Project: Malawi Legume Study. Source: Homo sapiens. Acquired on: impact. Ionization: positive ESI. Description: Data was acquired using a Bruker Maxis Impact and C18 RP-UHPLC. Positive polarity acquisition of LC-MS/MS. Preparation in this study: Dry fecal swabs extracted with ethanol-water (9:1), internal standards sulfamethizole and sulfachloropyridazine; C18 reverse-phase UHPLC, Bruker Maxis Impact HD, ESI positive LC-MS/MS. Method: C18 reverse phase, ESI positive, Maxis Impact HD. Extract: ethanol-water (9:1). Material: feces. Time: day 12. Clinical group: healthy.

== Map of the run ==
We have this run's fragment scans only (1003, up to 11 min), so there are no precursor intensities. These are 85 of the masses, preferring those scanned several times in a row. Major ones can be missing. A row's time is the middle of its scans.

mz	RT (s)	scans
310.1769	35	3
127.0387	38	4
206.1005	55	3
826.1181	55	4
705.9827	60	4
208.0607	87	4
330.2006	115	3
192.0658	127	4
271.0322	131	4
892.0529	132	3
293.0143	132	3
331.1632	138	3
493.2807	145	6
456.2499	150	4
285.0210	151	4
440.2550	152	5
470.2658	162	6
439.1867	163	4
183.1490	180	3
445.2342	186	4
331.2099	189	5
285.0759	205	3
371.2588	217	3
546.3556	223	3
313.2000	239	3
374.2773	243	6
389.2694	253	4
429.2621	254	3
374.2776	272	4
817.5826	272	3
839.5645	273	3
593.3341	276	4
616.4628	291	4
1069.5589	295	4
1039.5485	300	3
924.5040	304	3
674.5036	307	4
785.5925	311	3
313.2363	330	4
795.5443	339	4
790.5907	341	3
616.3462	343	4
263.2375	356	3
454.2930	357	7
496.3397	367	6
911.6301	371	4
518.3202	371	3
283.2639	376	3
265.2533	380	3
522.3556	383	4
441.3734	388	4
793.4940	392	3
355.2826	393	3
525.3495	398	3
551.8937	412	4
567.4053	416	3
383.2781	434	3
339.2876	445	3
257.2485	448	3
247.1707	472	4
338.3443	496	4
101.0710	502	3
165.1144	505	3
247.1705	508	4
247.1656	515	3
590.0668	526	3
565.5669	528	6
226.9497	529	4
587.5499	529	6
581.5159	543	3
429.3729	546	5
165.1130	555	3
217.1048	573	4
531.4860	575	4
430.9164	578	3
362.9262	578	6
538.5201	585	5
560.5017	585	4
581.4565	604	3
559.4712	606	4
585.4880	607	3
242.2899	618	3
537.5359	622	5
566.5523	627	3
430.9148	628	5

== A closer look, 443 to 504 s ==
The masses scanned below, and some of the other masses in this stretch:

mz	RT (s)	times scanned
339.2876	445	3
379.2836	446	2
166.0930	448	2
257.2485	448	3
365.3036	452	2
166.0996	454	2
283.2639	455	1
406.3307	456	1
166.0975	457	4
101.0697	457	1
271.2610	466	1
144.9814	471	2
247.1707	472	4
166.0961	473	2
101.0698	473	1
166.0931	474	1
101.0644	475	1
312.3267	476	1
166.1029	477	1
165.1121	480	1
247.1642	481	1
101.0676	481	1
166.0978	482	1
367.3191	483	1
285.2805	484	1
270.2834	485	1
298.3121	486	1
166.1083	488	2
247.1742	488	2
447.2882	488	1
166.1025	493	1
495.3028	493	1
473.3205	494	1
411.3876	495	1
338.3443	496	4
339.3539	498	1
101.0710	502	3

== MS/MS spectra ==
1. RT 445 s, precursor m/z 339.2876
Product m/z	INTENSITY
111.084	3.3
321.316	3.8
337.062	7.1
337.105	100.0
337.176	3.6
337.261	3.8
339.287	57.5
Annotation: Ion formula probably C21H39O3+. This scan alone may not settle the call.

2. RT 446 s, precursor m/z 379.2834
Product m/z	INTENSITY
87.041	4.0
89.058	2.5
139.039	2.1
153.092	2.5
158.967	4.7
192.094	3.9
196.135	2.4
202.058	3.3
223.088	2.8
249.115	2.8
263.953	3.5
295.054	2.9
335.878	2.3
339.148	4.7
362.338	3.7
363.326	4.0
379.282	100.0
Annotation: Ion formula probably C21H40NaO4+. This scan alone may not settle the call.

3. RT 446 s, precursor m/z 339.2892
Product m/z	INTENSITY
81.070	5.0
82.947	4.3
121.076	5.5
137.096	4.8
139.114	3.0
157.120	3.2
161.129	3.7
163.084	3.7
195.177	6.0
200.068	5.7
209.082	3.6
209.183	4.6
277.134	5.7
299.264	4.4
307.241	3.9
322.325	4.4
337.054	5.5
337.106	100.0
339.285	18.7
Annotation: Ion formula probably C21H39O3+. This scan alone may not settle the call. Some main peaks are unassigned, so the spectrum may be mixed.

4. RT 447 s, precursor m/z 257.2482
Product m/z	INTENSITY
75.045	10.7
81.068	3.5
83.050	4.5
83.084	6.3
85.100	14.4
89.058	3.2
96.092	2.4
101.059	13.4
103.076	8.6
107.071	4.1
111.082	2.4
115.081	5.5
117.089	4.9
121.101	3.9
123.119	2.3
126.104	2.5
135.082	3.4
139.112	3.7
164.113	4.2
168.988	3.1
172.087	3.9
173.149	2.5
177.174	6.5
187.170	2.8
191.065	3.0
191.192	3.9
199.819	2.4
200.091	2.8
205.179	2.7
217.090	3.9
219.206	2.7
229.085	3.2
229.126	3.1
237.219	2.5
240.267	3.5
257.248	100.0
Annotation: The ion is C16H33O2+.

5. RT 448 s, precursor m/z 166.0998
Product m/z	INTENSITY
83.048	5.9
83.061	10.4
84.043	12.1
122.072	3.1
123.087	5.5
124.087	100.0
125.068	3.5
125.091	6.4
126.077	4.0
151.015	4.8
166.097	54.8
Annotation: Ion C8H12N3O+, likely [M+H]+ of C8H11N3O; structure open.
Fragment ions: 83.061 = C4H7N2+ | 84.043 = C4H6NO+ | 124.087 = C6H10N3+ | 166.097 = precursor
Ranked candidates for C8H11N3O [M+H]+: CC(=O)Nc1ccc(C)c(N)n1 (in silico): 0.08 | N-(2,4-diaminophenyl)acetamide, CC(=O)Nc1ccc(N)cc1N: 0.08 | CC(=O)Nc1nc(N)ccc1C (in silico): 0.04 | CC(=O)Nc1cc(C)cc(N)n1 (in silico): 0.04 | something else: 0.76

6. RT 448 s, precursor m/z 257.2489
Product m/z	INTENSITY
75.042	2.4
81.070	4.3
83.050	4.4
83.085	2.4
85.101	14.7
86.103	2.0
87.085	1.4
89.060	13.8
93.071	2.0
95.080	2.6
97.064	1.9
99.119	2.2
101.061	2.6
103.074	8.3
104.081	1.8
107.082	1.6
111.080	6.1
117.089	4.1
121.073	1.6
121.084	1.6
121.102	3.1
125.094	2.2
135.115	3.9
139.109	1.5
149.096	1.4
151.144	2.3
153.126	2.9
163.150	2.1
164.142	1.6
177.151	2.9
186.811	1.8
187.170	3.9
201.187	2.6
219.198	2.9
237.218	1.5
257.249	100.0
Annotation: Likely Palmitic acid, CCCCCCCCCCCCCCCC(=O)O or a close isomer (C16H32O2, [M+H]+). Class: Fatty Acyls.
Fragment ions: 81.070 = C6H9+ | 83.050 = C5H7O+ | 83.085 = C6H11+ | 85.101 = C6H13+ | 93.071 = C7H9+ | 97.064 = C6H9O+ | 101.061 = C5H9O2+ | 103.074 = C5H11O2+ | 111.080 = C7H11O+ | 121.102 = C9H13+ | 187.170 = C11H23O2+ | 257.249 = precursor
Ranked candidates for C16H32O2 [M+H]+: Palmitic acid, CCCCCCCCCCCCCCCC(=O)O: 0.48 | Methyl pentadecanoate, CCCCCCCCCCCCCCC(=O)OC: 0.08 | something else: 0.44

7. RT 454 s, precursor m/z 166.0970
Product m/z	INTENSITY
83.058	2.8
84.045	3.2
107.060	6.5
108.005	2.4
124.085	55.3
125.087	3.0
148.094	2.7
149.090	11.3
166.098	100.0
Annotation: Ion formula probably C8H12N3O+. This scan alone may not settle the call.

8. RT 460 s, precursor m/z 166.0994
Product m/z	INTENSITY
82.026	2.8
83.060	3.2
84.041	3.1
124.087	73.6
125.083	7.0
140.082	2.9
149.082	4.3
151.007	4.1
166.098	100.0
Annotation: Ion C8H12N3O+, likely [M+H]+ of C8H11N3O; structure open.
Fragment ions: 83.060 = C4H7N2+ | 124.087 = C6H10N3+ | 166.098 = precursor
Ranked candidates for C8H11N3O [M+H]+: N-(2,4-diaminophenyl)acetamide, CC(=O)Nc1ccc(N)cc1N: 0.06 | CC(=O)Nc1ccc(C)c(N)n1 (in silico): 0.05 | CC(=O)Nc1nc(N)ccc1C (in silico): 0.04 | CC(=O)Nc1cc(C)cc(N)n1 (in silico): 0.04 | something else: 0.81

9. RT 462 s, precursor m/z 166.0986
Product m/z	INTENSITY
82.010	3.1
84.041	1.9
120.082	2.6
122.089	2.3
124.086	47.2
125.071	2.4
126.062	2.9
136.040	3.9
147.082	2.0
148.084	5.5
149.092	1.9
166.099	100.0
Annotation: Ranked ion formulas (unconfirmed): C8H12N3O+, score 0.35. By mass alone: 120.082 C8H10N+.

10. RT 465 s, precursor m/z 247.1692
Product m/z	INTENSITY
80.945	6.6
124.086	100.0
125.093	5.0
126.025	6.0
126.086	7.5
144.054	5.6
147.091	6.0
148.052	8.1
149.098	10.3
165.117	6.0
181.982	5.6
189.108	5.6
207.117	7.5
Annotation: Ion formula probably C16H23O2+. Some main peaks are unassigned, so the spectrum may be mixed.

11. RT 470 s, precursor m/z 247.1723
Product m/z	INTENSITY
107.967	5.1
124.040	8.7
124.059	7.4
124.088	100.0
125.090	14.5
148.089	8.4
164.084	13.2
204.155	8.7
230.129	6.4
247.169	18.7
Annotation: Ion formula probably C16H23O2+.

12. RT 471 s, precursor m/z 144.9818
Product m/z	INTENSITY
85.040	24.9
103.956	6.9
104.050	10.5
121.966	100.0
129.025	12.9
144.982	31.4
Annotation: Ion formula probably C2H7ClO3P+. Some main peaks are unassigned, so the spectrum may be mixed.

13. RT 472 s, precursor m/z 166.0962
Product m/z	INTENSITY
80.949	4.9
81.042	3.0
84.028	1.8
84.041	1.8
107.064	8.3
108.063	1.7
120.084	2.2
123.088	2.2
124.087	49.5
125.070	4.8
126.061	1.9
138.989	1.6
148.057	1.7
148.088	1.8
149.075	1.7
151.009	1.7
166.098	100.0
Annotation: Ion C8H12N3O+, likely [M+H]+ of C8H11N3O; structure open. This scan alone may not settle the call.
Fragment ions: 124.087 = C6H10N3+ | 125.070 = C6H9N2O+ | 166.098 = precursor
Ranked candidates for C8H11N3O [M+H]+: N-(2,5-dimethylpyrimidin-4-yl)acetamide, CC(=O)Nc1nc(C)ncc1C (in silico): 0.07 | CC(=O)Nc1cnc(C)nc1C (in silico): 0.03 | CC(=O)Nc1nc(C)cnc1C (in silico): 0.03 | something else: 0.87

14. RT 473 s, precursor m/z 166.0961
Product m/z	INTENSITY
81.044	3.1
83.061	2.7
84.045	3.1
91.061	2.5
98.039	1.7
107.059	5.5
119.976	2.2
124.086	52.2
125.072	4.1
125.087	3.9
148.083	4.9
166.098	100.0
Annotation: Ion C8H12N3O+, likely [M+H]+ of C8H11N3O; structure open.
Fragment ions: 81.044 = C4H5N2+ | 83.061 = C4H7N2+ | 84.045 = C4H6NO+ | 124.086 = C6H10N3+ | 125.072 = C6H9N2O+ | 166.098 = precursor
Ranked candidates for C8H11N3O [M+H]+: N-(2,5-dimethylpyrimidin-4-yl)acetamide, CC(=O)Nc1nc(C)ncc1C (in silico): 0.09 | CC(=O)Nc1cnc(C)nc1C (in silico): 0.04 | CC(=O)Nc1nc(C)cnc1C (in silico): 0.04 | something else: 0.83

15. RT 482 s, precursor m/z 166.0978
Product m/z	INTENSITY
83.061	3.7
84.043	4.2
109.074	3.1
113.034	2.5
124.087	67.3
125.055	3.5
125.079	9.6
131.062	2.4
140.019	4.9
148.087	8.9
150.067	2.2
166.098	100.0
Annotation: Ion C8H12N3O+, likely [M+H]+ of C8H11N3O; structure open.
Fragment ions: 83.061 = C4H7N2+ | 124.087 = C6H10N3+ | 148.087 = C8H10N3+ | 166.098 = precursor
Ranked candidates for C8H11N3O [M+H]+: N-(2,4-diaminophenyl)acetamide, CC(=O)Nc1ccc(N)cc1N: 0.06 | CC(=O)Nc1ccc(C)c(N)n1 (in silico): 0.05 | CC(=O)Nc1nc(N)ccc1C (in silico): 0.04 | CC(=O)Nc1cc(C)cc(N)n1 (in silico): 0.04 | something else: 0.81

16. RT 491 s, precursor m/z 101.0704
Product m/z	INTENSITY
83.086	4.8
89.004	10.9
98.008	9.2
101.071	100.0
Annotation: Ion formula probably C4H9N2O+. This scan alone may not settle the call.

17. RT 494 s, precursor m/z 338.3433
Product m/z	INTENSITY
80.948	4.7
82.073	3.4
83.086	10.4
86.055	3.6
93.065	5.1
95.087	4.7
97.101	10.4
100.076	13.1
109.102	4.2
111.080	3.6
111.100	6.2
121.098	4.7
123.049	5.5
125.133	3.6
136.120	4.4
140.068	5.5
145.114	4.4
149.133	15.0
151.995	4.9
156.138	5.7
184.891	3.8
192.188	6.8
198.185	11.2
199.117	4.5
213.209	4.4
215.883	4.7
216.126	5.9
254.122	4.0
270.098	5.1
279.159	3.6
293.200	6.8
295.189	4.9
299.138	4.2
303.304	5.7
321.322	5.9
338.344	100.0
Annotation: Ion formula probably C22H44NO+.

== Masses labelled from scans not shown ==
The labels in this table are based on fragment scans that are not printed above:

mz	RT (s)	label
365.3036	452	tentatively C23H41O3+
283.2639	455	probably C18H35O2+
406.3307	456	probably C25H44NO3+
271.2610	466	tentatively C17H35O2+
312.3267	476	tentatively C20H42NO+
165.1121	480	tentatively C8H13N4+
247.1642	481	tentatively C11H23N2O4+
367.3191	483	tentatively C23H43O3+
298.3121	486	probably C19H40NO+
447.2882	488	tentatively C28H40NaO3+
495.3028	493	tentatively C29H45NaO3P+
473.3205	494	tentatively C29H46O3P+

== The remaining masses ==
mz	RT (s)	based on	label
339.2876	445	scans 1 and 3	tentatively C21H39O3+
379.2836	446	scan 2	tentatively C21H40NaO4+
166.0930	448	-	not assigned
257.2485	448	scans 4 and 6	likely Palmitic acid or an isomer, C16H32O2 [M+H]+
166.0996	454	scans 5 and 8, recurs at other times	probably C8H11N3O [M+H]+ (perhaps background, or a peak's tail)
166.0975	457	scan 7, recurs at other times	tentatively C8H12N3O+ (perhaps background, or a peak's tail)
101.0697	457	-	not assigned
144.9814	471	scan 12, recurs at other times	tentatively C2H7ClO3P+ (the spectrum may be mixed) (perhaps background, or a peak's tail)
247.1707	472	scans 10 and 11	tentatively C16H23O2+ (the spectrum may be mixed)
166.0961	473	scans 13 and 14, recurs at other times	probably C8H11N3O [M+H]+ (perhaps background, or a peak's tail)
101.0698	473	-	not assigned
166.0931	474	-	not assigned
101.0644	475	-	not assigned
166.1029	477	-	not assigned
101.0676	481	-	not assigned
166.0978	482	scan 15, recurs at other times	probably C8H11N3O [M+H]+ (perhaps background, or a peak's tail)
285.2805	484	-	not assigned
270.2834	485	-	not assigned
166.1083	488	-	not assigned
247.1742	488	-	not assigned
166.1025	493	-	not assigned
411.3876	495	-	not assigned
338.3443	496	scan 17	tentatively C22H44NO+
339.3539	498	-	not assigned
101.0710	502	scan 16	tentatively C4H9N2O+